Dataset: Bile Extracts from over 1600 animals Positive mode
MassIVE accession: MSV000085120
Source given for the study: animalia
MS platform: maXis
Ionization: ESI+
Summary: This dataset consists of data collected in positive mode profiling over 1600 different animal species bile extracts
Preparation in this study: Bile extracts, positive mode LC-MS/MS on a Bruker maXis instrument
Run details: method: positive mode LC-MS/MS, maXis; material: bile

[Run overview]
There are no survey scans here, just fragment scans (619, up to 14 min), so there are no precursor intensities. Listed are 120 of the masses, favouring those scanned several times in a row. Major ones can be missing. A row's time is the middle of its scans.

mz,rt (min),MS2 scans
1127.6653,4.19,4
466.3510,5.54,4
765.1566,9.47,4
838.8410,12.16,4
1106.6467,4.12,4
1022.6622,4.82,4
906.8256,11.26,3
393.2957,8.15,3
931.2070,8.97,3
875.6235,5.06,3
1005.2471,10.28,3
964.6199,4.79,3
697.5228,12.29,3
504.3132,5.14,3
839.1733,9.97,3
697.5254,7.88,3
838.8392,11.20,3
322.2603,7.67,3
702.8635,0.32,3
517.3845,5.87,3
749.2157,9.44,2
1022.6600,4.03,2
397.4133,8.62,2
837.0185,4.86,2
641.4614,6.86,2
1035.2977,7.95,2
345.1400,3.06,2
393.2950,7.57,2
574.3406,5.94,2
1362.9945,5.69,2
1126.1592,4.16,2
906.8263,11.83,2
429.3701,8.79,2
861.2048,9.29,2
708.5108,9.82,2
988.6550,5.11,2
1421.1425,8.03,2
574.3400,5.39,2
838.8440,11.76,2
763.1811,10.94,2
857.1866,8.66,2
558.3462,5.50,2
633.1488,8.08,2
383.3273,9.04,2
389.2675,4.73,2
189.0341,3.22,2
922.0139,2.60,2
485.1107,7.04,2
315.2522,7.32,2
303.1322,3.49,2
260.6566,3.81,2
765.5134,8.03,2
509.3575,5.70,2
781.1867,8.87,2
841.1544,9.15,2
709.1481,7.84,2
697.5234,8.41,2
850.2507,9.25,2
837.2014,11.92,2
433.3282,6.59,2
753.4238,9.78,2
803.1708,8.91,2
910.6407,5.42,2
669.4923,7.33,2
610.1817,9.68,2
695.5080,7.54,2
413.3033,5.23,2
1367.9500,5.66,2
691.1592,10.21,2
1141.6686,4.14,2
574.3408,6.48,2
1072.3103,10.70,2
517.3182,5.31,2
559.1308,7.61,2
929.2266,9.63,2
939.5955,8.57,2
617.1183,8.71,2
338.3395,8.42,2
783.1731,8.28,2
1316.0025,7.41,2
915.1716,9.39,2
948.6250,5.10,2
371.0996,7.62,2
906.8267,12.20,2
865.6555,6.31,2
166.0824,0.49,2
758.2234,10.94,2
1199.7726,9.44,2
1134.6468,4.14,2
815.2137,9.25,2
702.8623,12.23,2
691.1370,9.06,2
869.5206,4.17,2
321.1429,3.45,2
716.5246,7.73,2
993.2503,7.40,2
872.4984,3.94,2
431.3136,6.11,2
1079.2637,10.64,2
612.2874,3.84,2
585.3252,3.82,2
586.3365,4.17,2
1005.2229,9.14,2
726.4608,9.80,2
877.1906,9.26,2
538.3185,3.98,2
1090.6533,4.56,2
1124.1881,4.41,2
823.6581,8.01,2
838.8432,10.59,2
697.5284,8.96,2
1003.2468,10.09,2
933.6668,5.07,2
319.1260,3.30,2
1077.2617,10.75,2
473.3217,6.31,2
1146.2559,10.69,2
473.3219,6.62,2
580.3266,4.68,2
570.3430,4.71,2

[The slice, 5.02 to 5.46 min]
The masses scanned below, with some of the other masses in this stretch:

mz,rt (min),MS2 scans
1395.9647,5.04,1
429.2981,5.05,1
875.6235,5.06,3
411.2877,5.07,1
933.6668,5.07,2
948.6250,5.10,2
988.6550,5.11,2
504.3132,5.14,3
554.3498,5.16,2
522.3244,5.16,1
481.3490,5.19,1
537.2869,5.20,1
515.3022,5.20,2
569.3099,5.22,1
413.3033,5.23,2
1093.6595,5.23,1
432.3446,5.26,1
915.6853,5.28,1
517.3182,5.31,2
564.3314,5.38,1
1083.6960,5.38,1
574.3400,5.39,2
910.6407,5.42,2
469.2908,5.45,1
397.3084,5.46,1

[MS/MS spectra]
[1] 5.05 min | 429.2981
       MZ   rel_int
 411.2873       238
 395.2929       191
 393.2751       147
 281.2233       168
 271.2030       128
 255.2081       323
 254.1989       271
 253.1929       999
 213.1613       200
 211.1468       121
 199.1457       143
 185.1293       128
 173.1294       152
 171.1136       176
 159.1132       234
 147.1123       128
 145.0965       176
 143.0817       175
Composition C27H41O4+; not identified further. A better scan would help confirm this. Confidence 0.91.
Peaks:
- 211.1468: C16H19+
- 253.1929: C19H25+ loss of C8H16O4
- 255.2081: C19H27+ loss of C8H14O4
- 271.2030: C19H27O+ loss of C8H14O3
- 281.2233: C21H29+ loss of C6H12O4
- 393.2751: C27H37O2+ loss of 2 H2O
- 411.2873: C27H39O3+ loss of H2O

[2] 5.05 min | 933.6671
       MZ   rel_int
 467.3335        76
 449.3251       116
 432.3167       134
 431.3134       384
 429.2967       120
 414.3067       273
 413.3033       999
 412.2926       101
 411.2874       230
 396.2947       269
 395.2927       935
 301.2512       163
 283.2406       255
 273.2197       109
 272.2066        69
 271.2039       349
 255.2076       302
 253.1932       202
Composition C54H93O12+; not identified further. Confidence 1.00. Likely class: Steroids and steroid derivatives.
Peaks:
- 253.1932: C19H25+
- 271.2039: C19H27O+
- 273.2197: C19H29O+
- 283.2406: C21H31+
- 301.2512: C21H33O+
- 395.2927: C27H39O2+
- 411.2874: C27H39O3+
- 413.3033: C27H41O3+
- 429.2967: C27H41O4+
- 431.3134: C27H43O4+
- 449.3251: C27H45O5+
Ranked candidates for C27H46O6 [2M+H]+:
- CC(CCC(O)C(C)C1C(O)CC2C3C(O)CC4CC(O)CCC4(C)C3CCC21C)C(=O)O, p=0.28
- CC(CCC(O)C(C)C1CC(O)C2C3C(O)CC4CC(O)CCC4(C)C3CCC12C)C(=O)O, p=0.08
- CC(CCC(O)C(C)C1CCC2C3C(O)CC4CC(O)CCC4(C)C3CC(O)C12C)C(=O)O, p=0.07
- none of these, p=0.57

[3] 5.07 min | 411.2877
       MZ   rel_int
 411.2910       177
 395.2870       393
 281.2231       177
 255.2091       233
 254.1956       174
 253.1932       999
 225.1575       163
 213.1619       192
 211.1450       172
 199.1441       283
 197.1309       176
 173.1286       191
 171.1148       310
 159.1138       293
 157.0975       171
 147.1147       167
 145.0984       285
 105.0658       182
Ion formula probably C27H39O3+. This ion alone may not settle the call. Much of the strong signal is not assigned to this ion.

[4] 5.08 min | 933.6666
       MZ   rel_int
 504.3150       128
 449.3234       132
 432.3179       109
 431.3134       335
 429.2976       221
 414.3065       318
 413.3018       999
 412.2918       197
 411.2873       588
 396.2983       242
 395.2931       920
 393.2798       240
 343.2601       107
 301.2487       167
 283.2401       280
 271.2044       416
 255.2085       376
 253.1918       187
Composition C54H93O12+; not identified further. Confidence 1.00. Likely class: Steroids and steroid derivatives.
Peaks:
- 255.2085: C19H27+
- 271.2044: C19H27O+
- 283.2401: C21H31+
- 343.2601: C23H35O2+
- 393.2798: C27H37O2+
- 395.2931: C27H39O2+
- 411.2873: C27H39O3+
- 413.3018: C27H41O3+
- 429.2976: C27H41O4+
- 431.3134: C27H43O4+
Ranked candidates for C27H46O6 [2M+H]+:
- CC(CCC(O)C(C)C1C(O)CC2C3C(O)CC4CC(O)CCC4(C)C3CCC21C)C(=O)O, p=0.28
- CC(CCC(O)C(C)C1CC(O)C2C3C(O)CC4CC(O)CCC4(C)C3CCC12C)C(=O)O, p=0.08
- CC(CCC(O)C(C)C1CCC2C3C(O)CC4CC(O)CCC4(C)C3CC(O)C12C)C(=O)O, p=0.07
- none of these, p=0.57

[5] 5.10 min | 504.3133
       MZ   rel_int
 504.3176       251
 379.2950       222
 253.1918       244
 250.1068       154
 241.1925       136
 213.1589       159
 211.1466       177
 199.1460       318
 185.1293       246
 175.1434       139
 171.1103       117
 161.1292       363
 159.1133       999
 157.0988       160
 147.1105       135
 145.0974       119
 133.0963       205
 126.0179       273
Ion formula probably C29H46NO4S+. May be an in-source fragment. Much of the strong signal is not assigned to this ion.

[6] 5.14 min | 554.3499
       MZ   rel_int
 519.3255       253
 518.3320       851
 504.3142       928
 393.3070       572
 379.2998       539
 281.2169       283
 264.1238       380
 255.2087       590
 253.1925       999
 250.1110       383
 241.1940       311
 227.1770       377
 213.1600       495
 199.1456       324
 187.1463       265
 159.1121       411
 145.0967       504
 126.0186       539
Ion formula probably C30H52NO6S+. Confidence 0.67.
Peaks:
- 126.0186: C5H4NO3+
- 187.1463: C14H19+
- 227.1770: C17H23+
- 241.1940: C18H25+
- 250.1110: C10H20NO4S+
- 253.1925: C19H25+
- 255.2087: C19H27+
- 504.3142: C29H46NO4S+
- 518.3320: C30H48NO4S+ loss of 2 H2O

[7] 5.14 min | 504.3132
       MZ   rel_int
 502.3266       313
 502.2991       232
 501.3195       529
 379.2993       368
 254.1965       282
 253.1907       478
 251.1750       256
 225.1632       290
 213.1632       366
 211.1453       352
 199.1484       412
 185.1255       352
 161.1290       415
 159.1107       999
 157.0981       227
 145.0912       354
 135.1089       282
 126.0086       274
Ion formula probably C29H46NO4S+. May be an in-source fragment.

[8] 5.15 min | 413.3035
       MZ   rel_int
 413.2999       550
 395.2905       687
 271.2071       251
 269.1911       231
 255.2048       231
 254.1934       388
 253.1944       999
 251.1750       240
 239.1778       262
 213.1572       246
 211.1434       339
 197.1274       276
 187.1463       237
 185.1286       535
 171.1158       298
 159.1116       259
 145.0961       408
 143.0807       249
Ion formula probably C27H41O3+. Much of the strong signal is not assigned to this ion.

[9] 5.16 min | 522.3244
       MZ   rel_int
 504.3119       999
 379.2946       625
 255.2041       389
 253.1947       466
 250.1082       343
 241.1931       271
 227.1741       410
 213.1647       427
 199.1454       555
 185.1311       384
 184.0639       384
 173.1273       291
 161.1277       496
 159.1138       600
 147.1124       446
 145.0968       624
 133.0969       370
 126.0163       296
Composition C29H48NO5S+; not identified further. Much of the strong signal is not assigned to this ion.

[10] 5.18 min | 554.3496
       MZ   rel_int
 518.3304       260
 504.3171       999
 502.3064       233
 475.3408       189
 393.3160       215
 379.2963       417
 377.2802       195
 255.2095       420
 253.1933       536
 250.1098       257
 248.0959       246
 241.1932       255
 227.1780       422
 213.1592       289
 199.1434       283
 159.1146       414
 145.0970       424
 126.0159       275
Ion formula probably C26H53NO9P+. A better scan would help confirm this. Confidence 0.86.
Peaks:
- 227.1780: C17H23+
- 241.1932: C18H25+
- 255.2095: C19H27+
- 377.2802: C20H42O4P+ loss of C6H11NO5
- 379.2963: C20H44O4P+ loss of C6H9NO5

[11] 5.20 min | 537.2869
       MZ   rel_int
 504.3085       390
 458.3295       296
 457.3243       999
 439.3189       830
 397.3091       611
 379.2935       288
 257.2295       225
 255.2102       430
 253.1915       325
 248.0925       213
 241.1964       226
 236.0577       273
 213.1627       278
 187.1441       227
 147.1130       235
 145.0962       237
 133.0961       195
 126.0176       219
Ion C27H46NaO7S+, likely [M+Na]+ of C27H46O7S; structure open. A better scan would help confirm this. Confidence 0.74.
Peaks:
- 257.2295: C16H33S+
- 379.2935: C25H40NaO+ loss of C2H6O6S
- 439.3189: C27H44NaO3+ loss of H2O4S
- 457.3243: C27H46NaO4+ loss of SO3

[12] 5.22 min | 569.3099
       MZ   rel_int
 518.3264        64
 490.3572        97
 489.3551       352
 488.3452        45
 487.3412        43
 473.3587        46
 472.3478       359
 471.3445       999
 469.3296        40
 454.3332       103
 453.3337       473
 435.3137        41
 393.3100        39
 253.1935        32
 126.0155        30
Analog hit: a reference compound | CC(CCCC(C)(O)COS(=O)(=O)O)C1CCC2C3C(O)CC4CC(O)CCC4(C)C3CC(O)C12C | [M+Na]+ | delta +14.0157 | +CH2. Ion C28H50NaO8S+, neutral C28H50O8S. The formula is firmer than the structure.
Peaks:
- 453.3337: C25H50NaO3S+ loss of C3O5
- 471.3445: C28H48NaO4+ loss of H2O4S
- 489.3551: C28H50NaO5+ loss of SO3

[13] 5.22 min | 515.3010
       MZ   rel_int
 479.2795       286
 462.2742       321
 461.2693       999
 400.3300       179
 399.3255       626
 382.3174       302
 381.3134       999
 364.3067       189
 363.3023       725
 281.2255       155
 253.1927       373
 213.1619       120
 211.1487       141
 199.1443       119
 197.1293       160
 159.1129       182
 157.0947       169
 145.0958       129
Comes out with scan 11, and the two masses fit one molecule, C27H46O7S, as [M+Na]+ there and [M+H]+ here. So this ion is probably C27H47O7S+.

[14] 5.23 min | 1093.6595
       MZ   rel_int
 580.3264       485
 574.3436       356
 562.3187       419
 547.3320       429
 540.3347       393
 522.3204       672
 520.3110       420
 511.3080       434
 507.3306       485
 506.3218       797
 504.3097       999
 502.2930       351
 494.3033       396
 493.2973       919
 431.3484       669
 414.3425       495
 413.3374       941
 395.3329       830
Ion C56H101O16S2+, likely [2M+H]+ of C28H50O8S; structure open. Confidence 0.80. Likely class: Steroids and steroid derivatives. This ion alone may not settle the call.
Peaks:
- 413.3374: C28H45O2+
- 431.3484: C28H47O3+

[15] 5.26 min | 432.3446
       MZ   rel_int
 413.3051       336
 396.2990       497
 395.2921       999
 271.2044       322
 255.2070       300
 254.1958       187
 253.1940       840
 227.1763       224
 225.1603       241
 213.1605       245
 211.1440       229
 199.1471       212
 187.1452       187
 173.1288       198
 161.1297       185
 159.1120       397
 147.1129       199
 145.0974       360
Ion formula probably C27H46NO3+. Much of the strong signal is not assigned to this ion.

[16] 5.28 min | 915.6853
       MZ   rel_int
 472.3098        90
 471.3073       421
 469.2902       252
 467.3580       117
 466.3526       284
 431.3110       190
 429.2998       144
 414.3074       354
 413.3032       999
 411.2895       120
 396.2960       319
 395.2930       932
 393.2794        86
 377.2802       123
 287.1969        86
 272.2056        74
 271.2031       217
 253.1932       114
Ion C50H95N2O12+, likely [2M+H]+ of C25H47NO6; structure open. This ion alone may not settle the call. Confidence 0.74.
Peaks:
- 253.1932: C19H25+
- 287.1969: C14H27N2O4+
- 393.2794: C27H37O2+
- 411.2895: C27H39O3+
- 429.2998: C27H41O4+
- 466.3526: C27H48NO5+

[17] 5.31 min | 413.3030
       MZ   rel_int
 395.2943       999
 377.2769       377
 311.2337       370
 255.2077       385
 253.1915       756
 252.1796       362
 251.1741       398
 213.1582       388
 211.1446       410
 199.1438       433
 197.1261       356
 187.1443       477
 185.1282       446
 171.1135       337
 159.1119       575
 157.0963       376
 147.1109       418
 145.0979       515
Composition C27H41O3+; not identified further. A better scan would help confirm this. Much of the strong signal is not assigned to this ion.

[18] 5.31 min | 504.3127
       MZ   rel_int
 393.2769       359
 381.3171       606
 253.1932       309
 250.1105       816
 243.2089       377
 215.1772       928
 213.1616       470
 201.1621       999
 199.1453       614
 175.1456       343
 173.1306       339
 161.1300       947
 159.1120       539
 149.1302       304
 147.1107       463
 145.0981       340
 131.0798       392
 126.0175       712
Ion formula probably C29H46NO4S+. May be an in-source fragment.

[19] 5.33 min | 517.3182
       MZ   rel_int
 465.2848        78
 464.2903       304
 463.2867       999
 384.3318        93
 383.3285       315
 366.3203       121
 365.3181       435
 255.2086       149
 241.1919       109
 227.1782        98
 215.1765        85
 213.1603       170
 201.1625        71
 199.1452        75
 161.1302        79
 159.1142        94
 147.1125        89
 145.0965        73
Composition C27H49O7S+; not identified further. A better scan would help confirm this. Much of the strong signal is not assigned to this ion.

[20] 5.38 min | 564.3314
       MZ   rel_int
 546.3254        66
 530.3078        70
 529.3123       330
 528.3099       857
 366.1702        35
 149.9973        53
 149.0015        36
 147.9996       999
Ion C29H51NNaO6S+, likely [M+Na]+ of C29H51NO6S; structure open. Confidence 0.98. Likely class: Steroids and steroid derivatives.
Peaks:
- 147.9996: C5H3NNaO3+
- 149.9973: C5H5NNaOS+
- 546.3254: C29H49NNaO5S+ loss of H2O

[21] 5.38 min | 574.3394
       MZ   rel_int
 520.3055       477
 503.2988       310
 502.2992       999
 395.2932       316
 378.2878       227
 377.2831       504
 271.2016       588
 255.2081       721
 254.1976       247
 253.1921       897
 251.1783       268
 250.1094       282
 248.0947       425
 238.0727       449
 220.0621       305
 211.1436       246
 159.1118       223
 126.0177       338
Ion C29H52NO8S+, likely [M+H]+ of C29H51NO8S; structure open. Confidence 0.83. Likely class: Steroids and steroid derivatives. A better scan would help confirm this.
Peaks:
- 126.0177: C5H4NO3+
- 248.0947: C10H18NO4S+
- 251.1783: C19H23+
- 255.2081: C19H27+
- 395.2932: C27H39O2+
- 502.2992: C29H44NO4S+
- 503.2988: C26H47O7S+ loss of C3H5NO
Ranked candidates for C29H51NO8S [M+H]+:
- CC(CCCC(C)C1CC(O)C2C3CC(O)C4(O)CC(O)CCC4(C)C3CCC12C)C(=O)NCCS(=O)(=O)O, p=0.05
- CC(CCCC(CO)C(=O)NCCS(=O)(=O)O)C1CCC2C3C(O)CC4CC(O)CCC4(C)C3CC(O)C12C (in silico), p=0.05
- none of these, p=0.90

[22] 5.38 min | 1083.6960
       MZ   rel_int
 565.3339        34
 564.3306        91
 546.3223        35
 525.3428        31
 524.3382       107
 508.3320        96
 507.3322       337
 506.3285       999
Composition C58H103N2O12S2+; not identified further. Confidence 0.94.

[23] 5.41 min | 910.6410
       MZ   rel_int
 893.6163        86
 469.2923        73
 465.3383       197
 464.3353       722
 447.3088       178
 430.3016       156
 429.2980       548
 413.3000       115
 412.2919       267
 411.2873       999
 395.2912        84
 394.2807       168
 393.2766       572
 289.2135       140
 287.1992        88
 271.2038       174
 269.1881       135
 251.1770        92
Ion formula probably C54H88NO10+. This ion alone may not settle the call. Confidence 0.86.
Peaks:
- 251.1770: C19H23+
- 269.1881: C19H25O+
- 271.2038: C19H27O+
- 287.1992: C19H27O2+
- 289.2135: C19H29O2+
- 393.2766: C27H37O2+
- 395.2912: C27H39O2+
- 411.2873: C27H39O3+
- 429.2980: C27H41O4+
- 447.3088: C27H43O5+
- 464.3353: C27H46NO5+
- 893.6163: C54H85O10+ loss of NH3

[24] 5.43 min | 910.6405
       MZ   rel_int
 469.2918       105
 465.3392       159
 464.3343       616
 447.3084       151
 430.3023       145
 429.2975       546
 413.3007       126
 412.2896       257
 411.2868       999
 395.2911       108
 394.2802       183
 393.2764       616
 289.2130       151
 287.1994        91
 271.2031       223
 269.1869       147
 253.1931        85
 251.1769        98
Ion formula probably C54H88NO10+. This ion alone may not settle the call. Confidence 0.85.
Peaks:
- 251.1769: C19H23+
- 253.1931: C19H25+
- 271.2031: C19H27O+
- 287.1994: C19H27O2+
- 289.2130: C19H29O2+
- 393.2764: C27H37O2+
- 395.2911: C27H39O2+
- 411.2868: C27H39O3+
- 413.3007: C27H41O3+
- 429.2975: C27H41O4+
- 447.3084: C27H43O5+

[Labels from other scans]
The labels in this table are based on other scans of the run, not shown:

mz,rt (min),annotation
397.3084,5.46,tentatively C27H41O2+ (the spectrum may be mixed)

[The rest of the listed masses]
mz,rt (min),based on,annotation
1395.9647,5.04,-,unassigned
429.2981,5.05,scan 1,probably C27H41O4+
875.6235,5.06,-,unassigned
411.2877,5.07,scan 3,tentatively C27H39O3+ (the spectrum may be mixed)
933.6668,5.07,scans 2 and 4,C54H93O12+
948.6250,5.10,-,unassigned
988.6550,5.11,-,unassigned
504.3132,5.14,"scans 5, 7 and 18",tentatively C29H46NO4S+ (the spectrum may be mixed)
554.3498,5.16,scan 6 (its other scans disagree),tentatively C30H52NO6S+
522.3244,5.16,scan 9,probably C29H48NO5S+ (the spectrum may be mixed)
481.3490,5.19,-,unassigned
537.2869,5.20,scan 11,probably C27H46O7S [M+Na]+
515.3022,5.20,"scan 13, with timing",probably [M+H]+ of the molecule that gives 537.2869 (C27H46O7S)
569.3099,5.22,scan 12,probably C28H50O8S [M+Na]+
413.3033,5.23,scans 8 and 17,tentatively C27H41O3+ (the spectrum may be mixed)
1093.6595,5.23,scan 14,probably C28H50O8S [2M+H]+
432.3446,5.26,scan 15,tentatively C27H46NO3+ (the spectrum may be mixed)
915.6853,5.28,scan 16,probably C25H47NO6 [2M+H]+
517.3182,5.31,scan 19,probably C27H49O7S+ (the spectrum may be mixed)
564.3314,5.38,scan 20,probably C29H51NO6S [M+Na]+
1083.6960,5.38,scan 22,C58H103N2O12S2+
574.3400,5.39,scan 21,probably C29H51NO8S [M+H]+
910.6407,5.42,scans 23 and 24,tentatively C54H88NO10+
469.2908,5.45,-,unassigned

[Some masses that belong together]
- At 5.20 min, 2 masses probably come from one molecule, C27H46O7S: 537.2869 [M+Na]+ and 515.3022 [M+H]+.